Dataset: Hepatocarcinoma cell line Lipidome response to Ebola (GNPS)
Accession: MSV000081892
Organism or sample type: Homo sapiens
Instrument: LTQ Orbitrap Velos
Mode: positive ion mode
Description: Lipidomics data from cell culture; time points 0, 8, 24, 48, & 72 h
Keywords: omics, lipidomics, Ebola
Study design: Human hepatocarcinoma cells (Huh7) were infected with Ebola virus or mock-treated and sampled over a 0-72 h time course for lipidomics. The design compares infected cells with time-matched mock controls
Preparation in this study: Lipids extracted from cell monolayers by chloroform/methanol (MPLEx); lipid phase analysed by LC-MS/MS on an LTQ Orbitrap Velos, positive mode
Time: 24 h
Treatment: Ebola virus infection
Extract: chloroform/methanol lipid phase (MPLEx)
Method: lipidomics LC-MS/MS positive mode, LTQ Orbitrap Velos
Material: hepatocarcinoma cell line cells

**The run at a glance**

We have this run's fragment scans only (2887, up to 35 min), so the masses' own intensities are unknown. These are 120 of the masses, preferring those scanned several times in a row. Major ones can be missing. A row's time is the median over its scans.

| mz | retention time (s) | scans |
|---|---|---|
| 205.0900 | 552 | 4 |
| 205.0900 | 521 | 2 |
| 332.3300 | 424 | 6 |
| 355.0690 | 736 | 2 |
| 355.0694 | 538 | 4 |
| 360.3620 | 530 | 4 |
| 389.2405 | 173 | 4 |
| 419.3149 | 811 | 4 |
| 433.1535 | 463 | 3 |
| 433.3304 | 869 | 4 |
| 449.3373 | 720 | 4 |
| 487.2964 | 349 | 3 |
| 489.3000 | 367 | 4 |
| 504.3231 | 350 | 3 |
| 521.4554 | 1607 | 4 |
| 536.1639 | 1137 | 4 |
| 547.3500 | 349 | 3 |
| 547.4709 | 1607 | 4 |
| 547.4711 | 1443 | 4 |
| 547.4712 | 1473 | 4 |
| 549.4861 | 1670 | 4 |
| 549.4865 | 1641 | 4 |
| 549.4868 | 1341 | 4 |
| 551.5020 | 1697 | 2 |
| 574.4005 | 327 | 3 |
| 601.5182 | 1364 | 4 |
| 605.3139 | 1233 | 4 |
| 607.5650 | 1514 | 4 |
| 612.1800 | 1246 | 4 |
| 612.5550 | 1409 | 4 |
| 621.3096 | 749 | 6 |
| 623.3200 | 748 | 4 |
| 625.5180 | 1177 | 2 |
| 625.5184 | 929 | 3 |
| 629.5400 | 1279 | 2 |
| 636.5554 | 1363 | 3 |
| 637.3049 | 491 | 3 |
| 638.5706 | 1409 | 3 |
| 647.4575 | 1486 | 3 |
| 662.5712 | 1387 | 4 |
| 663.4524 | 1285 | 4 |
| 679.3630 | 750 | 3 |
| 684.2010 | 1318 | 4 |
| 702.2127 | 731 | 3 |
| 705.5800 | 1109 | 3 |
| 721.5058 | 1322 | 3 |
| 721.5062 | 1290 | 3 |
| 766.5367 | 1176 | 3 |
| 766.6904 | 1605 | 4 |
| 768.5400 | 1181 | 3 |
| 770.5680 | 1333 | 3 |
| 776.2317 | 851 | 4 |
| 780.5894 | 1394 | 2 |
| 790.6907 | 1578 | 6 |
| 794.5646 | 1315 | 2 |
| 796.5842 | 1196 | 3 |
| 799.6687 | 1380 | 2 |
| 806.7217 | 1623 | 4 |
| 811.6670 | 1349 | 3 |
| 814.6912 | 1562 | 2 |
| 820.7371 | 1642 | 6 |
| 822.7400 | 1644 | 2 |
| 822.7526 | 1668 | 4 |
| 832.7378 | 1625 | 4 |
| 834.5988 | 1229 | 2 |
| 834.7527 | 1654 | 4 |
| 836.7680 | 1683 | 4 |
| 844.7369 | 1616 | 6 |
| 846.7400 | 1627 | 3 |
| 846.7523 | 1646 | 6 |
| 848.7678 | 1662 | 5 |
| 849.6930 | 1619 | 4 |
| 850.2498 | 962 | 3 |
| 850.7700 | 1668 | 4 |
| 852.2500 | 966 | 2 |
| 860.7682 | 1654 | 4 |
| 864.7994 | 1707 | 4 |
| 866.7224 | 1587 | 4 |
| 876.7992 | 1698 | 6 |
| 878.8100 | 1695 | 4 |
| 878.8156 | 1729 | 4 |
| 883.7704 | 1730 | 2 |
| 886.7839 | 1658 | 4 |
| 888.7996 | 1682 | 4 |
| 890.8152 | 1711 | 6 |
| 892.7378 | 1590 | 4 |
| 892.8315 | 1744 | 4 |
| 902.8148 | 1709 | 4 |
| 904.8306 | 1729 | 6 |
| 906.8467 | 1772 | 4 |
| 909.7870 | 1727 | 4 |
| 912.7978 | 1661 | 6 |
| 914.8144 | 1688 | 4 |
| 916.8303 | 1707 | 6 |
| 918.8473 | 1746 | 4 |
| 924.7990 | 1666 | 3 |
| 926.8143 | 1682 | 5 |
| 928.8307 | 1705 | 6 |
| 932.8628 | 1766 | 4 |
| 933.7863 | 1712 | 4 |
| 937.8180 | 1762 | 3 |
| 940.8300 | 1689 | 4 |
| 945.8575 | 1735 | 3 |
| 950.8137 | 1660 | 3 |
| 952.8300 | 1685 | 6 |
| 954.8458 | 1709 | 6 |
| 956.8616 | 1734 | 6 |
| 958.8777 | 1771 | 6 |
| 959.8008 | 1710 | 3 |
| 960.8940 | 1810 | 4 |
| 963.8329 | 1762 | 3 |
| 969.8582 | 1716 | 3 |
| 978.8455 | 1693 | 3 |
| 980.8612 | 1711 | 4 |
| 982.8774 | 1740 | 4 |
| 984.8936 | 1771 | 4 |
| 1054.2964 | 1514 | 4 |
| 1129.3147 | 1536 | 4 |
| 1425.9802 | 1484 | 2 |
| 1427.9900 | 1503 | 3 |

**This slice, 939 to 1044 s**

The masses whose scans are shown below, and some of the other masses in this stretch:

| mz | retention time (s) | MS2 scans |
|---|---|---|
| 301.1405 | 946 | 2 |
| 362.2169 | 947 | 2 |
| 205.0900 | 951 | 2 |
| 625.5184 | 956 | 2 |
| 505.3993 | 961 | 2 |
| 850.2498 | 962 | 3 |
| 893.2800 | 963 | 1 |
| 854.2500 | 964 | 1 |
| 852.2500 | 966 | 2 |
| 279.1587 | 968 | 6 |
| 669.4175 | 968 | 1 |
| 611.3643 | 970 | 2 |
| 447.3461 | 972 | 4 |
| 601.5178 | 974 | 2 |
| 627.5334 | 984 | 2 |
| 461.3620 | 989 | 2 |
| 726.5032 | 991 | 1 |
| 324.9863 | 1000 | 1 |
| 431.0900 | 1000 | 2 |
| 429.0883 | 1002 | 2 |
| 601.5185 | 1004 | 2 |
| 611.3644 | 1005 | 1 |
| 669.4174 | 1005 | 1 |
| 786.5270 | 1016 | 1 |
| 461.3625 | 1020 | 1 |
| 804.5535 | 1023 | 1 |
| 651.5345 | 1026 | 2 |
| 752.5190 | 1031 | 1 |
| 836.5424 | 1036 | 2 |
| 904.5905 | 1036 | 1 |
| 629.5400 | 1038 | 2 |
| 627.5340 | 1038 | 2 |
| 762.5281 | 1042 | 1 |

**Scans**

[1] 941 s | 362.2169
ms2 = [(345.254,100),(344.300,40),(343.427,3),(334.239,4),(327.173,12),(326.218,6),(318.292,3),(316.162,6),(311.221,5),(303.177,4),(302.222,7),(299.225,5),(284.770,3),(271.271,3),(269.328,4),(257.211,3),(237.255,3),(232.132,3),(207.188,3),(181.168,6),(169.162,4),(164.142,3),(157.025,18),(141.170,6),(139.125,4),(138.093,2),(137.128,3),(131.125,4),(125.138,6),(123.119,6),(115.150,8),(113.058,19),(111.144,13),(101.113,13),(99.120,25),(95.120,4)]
Ion formula C17H32NO7+; adduct and structure open. This scan alone may not settle the call. Much of the strong signal is not assigned to this ion.

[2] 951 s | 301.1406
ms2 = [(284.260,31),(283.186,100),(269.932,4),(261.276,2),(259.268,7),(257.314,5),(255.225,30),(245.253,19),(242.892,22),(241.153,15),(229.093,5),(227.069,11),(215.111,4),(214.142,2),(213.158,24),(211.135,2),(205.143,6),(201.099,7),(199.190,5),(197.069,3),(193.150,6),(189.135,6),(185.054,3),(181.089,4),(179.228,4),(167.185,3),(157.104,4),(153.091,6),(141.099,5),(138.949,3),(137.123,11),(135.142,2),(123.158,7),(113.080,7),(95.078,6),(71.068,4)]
Best ion formula, uncertain: C16H22NaO4+. This ion alone may not settle the call. Much of the strong signal is not assigned to this ion.

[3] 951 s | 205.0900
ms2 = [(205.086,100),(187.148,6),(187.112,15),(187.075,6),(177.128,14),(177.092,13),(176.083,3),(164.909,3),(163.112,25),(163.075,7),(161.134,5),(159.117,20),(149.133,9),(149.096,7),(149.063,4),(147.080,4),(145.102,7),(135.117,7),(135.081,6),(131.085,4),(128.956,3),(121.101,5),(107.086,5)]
By mass alone: 131.085 C10H11+.

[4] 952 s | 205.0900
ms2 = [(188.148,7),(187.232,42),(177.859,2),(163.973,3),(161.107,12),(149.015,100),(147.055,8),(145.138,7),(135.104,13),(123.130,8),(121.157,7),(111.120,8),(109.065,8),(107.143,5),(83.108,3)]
Unassigned.

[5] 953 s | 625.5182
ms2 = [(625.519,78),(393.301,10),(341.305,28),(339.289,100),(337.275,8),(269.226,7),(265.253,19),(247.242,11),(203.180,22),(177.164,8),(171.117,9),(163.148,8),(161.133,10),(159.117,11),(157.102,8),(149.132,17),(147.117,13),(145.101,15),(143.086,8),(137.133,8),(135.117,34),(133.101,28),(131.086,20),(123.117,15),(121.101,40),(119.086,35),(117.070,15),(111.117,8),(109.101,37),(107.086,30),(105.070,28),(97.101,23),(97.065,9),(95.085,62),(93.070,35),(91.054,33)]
C41H69O4+; most likely C41H70O5 as [M+H-H2O]+. No structure assigned.
Annotated peaks: m/z 625.519 C41H69O4+ precursor; m/z 393.301 C24H41O4+; m/z 341.305 C21H41O3+; m/z 339.289 C21H39O3+; m/z 337.275 C21H37O3+; m/z 269.226 C20H29+; m/z 265.253 C18H33O+; m/z 247.242 C18H31+; m/z 203.180 C15H23+; m/z 177.164 C13H21+; m/z 171.117 C13H15+; m/z 163.148 C12H19+; m/z 161.133 C12H17+; m/z 159.117 C12H15+; m/z 157.102 C12H13+; m/z 149.132 C11H17+; m/z 147.117 C11H15+; m/z 145.101 C11H13+; m/z 143.086 C11H11+; m/z 137.133 C10H17+; m/z 135.117 C10H15+; m/z 133.101 C10H13+; m/z 131.086 C10H11+; m/z 123.117 C9H15+; m/z 121.101 C9H13+; m/z 119.086 C9H11+; m/z 117.070 C9H9+; m/z 111.117 C8H15+; m/z 109.101 C8H13+; m/z 107.086 C8H11+; m/z 105.070 C8H9+; m/z 97.101 C7H13+; m/z 97.065 C6H9O+; m/z 95.085 C7H11+; m/z 93.070 C7H9+; m/z 91.054 C7H7+

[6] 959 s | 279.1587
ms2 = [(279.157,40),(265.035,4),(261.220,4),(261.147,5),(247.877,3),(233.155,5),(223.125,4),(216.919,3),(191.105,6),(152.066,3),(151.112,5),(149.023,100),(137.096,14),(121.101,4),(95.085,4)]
C16H23O4+; most likely C16H22O4 as [M+H]+. No structure assigned.
Annotated peaks: m/z 279.157 C16H23O4+ precursor; m/z 151.112 C10H15O+ loss of C6H8O3; m/z 149.023 C8H5O3+ loss of C8H18O; m/z 137.096 C9H13O+ loss of C7H10O3; m/z 121.101 C9H13+ loss of C7H10O4; m/z 95.085 C7H11+ loss of C9H12O4
Structure candidates for C16H22O4 [M+H]+, most likely first: Dibutyl phthalate, CCCCOC(=O)c1ccccc1C(=O)OCCCC (0.13); Diisobutyl phthalate, CC(C)COC(=O)c1ccccc1C(=O)OCC(C)C (0.06); Octyl hydrogen phthalate, CCCCCCCCOC(=O)c1ccccc1C(=O)O (0.05); other (0.76)

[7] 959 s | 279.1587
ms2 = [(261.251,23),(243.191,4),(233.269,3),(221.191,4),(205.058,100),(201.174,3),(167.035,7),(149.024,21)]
Ion formula C16H23O4+; adduct and structure open. This scan alone may not settle the call. Much of the strong signal is not assigned to this ion.

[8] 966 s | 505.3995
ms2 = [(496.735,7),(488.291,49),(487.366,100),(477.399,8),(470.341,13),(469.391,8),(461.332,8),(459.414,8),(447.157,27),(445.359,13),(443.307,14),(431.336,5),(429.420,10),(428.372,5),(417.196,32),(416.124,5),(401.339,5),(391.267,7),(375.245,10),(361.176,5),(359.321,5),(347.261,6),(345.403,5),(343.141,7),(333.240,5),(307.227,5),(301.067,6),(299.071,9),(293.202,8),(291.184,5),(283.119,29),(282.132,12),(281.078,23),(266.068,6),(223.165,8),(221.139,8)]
Best ion formula, uncertain: C30H53N2O4+. This scan alone may not settle the call. Much of the strong signal is not assigned to this ion.

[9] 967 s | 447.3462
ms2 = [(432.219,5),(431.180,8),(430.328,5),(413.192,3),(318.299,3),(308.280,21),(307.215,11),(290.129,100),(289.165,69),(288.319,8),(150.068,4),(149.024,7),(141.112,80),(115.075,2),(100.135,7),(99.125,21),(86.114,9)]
Best ion formula, uncertain: C28H47O4+. This scan alone may not settle the call. Much of the strong signal is not assigned to this ion.

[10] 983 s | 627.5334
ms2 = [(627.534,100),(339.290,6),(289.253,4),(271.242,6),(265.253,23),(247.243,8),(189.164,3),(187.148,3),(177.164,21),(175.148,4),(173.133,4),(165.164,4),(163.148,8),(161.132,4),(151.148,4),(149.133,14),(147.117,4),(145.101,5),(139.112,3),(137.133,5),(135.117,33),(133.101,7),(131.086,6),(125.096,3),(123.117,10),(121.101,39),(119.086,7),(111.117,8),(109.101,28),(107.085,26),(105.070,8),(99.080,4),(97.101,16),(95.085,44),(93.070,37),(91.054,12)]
C41H71O4+; most likely C41H72O5 as [M+H-H2O]+. No structure assigned.
Annotated peaks: m/z 627.534 C41H71O4+ precursor; m/z 339.290 C21H39O3+; m/z 289.253 C20H33O+; m/z 271.242 C20H31+; m/z 265.253 C18H33O+; m/z 247.243 C18H31+; m/z 189.164 C14H21+; m/z 187.148 C14H19+; m/z 177.164 C13H21+; m/z 175.148 C13H19+; m/z 173.133 C13H17+; m/z 165.164 C12H21+; m/z 163.148 C12H19+; m/z 161.132 C12H17+; m/z 151.148 C11H19+; m/z 149.133 C11H17+; m/z 147.117 C11H15+; m/z 145.101 C11H13+; m/z 139.112 C9H15O+; m/z 137.133 C10H17+; m/z 135.117 C10H15+; m/z 133.101 C10H13+; m/z 131.086 C10H11+; m/z 125.096 C8H13O+; m/z 123.117 C9H15+; m/z 121.101 C9H13+; m/z 119.086 C9H11+; m/z 111.117 C8H15+; m/z 109.101 C8H13+; m/z 107.085 C8H11+; m/z 105.070 C8H9+; m/z 99.080 C6H11O+; m/z 97.101 C7H13+; m/z 95.085 C7H11+; m/z 93.070 C7H9+; m/z 91.054 C7H7+

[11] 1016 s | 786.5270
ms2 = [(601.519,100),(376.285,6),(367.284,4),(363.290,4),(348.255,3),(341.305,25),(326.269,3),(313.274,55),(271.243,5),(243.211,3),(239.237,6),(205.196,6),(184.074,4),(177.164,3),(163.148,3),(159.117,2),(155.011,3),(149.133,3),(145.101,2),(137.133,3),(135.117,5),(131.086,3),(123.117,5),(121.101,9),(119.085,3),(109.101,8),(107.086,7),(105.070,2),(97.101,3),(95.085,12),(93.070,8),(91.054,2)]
PS 36:3, C42H76NO10P, [M+H]+; phosphatidylserine by its class-specific fragments.
Annotated peaks: m/z 601.519 C39H69O4+ loss of C3H8NO6P; m/z 376.285 C23H38NO3+; m/z 367.284 C22H39O4+; m/z 363.290 C23H39O3+; m/z 341.305 C21H41O3+; m/z 313.274 C19H37O3+; m/z 271.243 C20H31+; m/z 239.237 C16H31O+; m/z 205.196 C15H25+; m/z 135.117 C10H15+; m/z 123.117 C9H15+; m/z 121.101 C9H13+; m/z 109.101 C8H13+; m/z 107.086 C8H11+; m/z 95.085 C7H11+; m/z 93.070 C7H9+

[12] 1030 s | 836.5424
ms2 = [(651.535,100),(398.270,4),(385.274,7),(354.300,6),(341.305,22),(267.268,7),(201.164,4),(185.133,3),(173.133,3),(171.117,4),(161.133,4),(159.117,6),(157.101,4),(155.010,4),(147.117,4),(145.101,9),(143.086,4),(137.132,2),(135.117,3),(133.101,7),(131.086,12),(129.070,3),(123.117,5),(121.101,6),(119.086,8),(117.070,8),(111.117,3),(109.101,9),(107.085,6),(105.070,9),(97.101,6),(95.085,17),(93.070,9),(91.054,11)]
Lipid: PS 40:6 (C46H78NO10P, [M+H]+).
Annotated peaks: m/z 398.270 C25H36NO3+; m/z 385.274 C25H37O3+; m/z 354.300 C21H40NO3+; m/z 341.305 C21H41O3+; m/z 267.268 C18H35O+; m/z 159.117 C12H15+; m/z 157.101 C12H13+; m/z 155.010 C3H8O5P+; m/z 147.117 C11H15+; m/z 145.101 C11H13+; m/z 143.086 C11H11+; m/z 133.101 C10H13+; m/z 131.086 C10H11+; m/z 123.117 C9H15+; m/z 121.101 C9H13+; m/z 119.086 C9H11+; m/z 117.070 C9H9+; m/z 109.101 C8H13+; m/z 107.085 C8H11+; m/z 105.070 C8H9+; m/z 97.101 C7H13+; m/z 95.085 C7H11+; m/z 93.070 C7H9+; m/z 91.054 C7H7+

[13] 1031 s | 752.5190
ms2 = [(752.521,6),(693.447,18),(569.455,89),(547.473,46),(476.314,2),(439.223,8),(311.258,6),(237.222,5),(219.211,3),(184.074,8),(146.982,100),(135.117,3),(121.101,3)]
C40H76NNaO8P+; most likely C40H76NO8P as [M+Na]+. No structure assigned. Likely class: Glycerophospholipids.
Annotated peaks: m/z 752.521 C40H76NNaO8P+ precursor; m/z 693.447 C37H67NaO8P+ loss of C3H9N; m/z 547.473 C35H63O4+; m/z 439.223 C21H37NaO6P+; m/z 311.258 C19H35O3+; m/z 237.222 C16H29O+; m/z 146.982 C2H5NaO4P+

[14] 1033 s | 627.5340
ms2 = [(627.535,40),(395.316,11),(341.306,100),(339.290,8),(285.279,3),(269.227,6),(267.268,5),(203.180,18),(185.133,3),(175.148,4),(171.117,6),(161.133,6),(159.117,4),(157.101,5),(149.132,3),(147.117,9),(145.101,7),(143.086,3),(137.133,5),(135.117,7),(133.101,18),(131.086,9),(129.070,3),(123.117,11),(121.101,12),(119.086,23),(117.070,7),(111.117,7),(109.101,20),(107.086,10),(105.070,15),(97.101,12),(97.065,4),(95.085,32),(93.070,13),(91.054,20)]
Ion formula C41H71O4+; adduct and structure open.
Annotated peaks: m/z 627.535 C41H71O4+ precursor; m/z 395.316 C24H43O4+; m/z 341.306 C21H41O3+; m/z 339.290 C21H39O3+; m/z 269.227 C20H29+; m/z 267.268 C18H35O+; m/z 203.180 C15H23+; m/z 175.148 C13H19+; m/z 171.117 C13H15+; m/z 161.133 C12H17+; m/z 159.117 C12H15+; m/z 157.101 C12H13+; m/z 147.117 C11H15+; m/z 145.101 C11H13+; m/z 137.133 C10H17+; m/z 135.117 C10H15+; m/z 133.101 C10H13+; m/z 131.086 C10H11+; m/z 123.117 C9H15+; m/z 121.101 C9H13+; m/z 119.086 C9H11+; m/z 117.070 C9H9+; m/z 111.117 C8H15+; m/z 109.101 C8H13+; m/z 107.086 C8H11+; m/z 105.070 C8H9+; m/z 97.101 C7H13+; m/z 95.085 C7H11+; m/z 93.070 C7H9+; m/z 91.054 C7H7+

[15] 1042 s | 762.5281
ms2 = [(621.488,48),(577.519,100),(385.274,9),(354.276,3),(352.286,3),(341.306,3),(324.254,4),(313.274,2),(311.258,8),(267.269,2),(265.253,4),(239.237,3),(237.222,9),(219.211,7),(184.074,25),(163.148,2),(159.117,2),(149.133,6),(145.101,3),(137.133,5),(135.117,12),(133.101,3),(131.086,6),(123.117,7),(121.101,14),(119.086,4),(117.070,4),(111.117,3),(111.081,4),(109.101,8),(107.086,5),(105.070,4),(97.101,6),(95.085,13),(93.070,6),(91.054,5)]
[M+H]+ of PS 34:1, C40H76NO10P (rule-based lipid annotation).
Annotated peaks: m/z 621.488 C37H68NO4P+•; m/z 577.519 C37H69O4+ loss of C3H8NO6P; m/z 385.274 C25H37O3+; m/z 311.258 C19H35O3+; m/z 237.222 C16H29O+; m/z 219.211 C16H27+; m/z 149.133 C11H17+; m/z 137.133 C10H17+; m/z 135.117 C10H15+; m/z 131.086 C10H11+; m/z 123.117 C9H15+; m/z 121.101 C9H13+; m/z 111.081 C7H11O+; m/z 109.101 C8H13+; m/z 107.086 C8H11+; m/z 97.101 C7H13+; m/z 95.085 C7H11+; m/z 93.070 C7H9+; m/z 91.054 C7H7+

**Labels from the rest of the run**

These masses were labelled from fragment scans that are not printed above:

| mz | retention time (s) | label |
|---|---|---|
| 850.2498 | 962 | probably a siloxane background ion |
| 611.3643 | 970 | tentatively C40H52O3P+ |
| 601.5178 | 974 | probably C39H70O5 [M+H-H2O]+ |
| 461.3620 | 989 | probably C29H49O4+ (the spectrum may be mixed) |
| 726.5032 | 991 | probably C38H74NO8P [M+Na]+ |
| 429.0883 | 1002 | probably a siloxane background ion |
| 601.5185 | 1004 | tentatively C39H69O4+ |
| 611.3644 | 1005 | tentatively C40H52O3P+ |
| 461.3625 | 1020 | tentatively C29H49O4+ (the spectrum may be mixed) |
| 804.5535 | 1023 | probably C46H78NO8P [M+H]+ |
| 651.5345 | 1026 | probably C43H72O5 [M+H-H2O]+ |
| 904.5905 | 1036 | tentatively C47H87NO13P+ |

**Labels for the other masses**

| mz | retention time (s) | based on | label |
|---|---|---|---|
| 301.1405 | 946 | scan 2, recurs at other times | tentatively C16H22NaO4+ (the spectrum may be mixed) (perhaps background, or a peak's tail) |
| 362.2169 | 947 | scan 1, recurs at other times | probably C17H32NO7+ (the spectrum may be mixed) (perhaps background, or a peak's tail) |
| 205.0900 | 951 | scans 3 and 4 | unknown |
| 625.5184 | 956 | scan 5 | probably C41H70O5 [M+H-H2O]+ |
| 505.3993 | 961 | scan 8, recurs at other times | tentatively C30H53N2O4+ (the spectrum may be mixed) (perhaps background, or a peak's tail) |
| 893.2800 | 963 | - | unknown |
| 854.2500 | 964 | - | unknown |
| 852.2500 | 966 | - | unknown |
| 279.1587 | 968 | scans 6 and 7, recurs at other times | probably C16H22O4 [M+H]+ (perhaps background, or a peak's tail) |
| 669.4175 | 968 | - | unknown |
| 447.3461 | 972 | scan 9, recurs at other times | tentatively C28H47O4+ (the spectrum may be mixed) (perhaps background, or a peak's tail) |
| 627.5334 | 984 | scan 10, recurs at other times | probably C41H72O5 [M+H-H2O]+ (perhaps background, or a peak's tail) |
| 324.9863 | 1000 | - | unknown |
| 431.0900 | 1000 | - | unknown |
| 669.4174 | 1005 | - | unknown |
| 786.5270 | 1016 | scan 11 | PS 36:3, C42H76NO10P [M+H]+ |
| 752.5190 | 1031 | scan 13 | probably C40H76NO8P [M+Na]+ |
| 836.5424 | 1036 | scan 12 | PS 40:6, C46H78NO10P [M+H]+ |
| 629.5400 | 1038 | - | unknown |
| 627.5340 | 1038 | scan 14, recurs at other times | C41H71O4+ (perhaps background, or a peak's tail) |
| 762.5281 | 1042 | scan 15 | PS 34:1, C40H76NO10P [M+H]+ |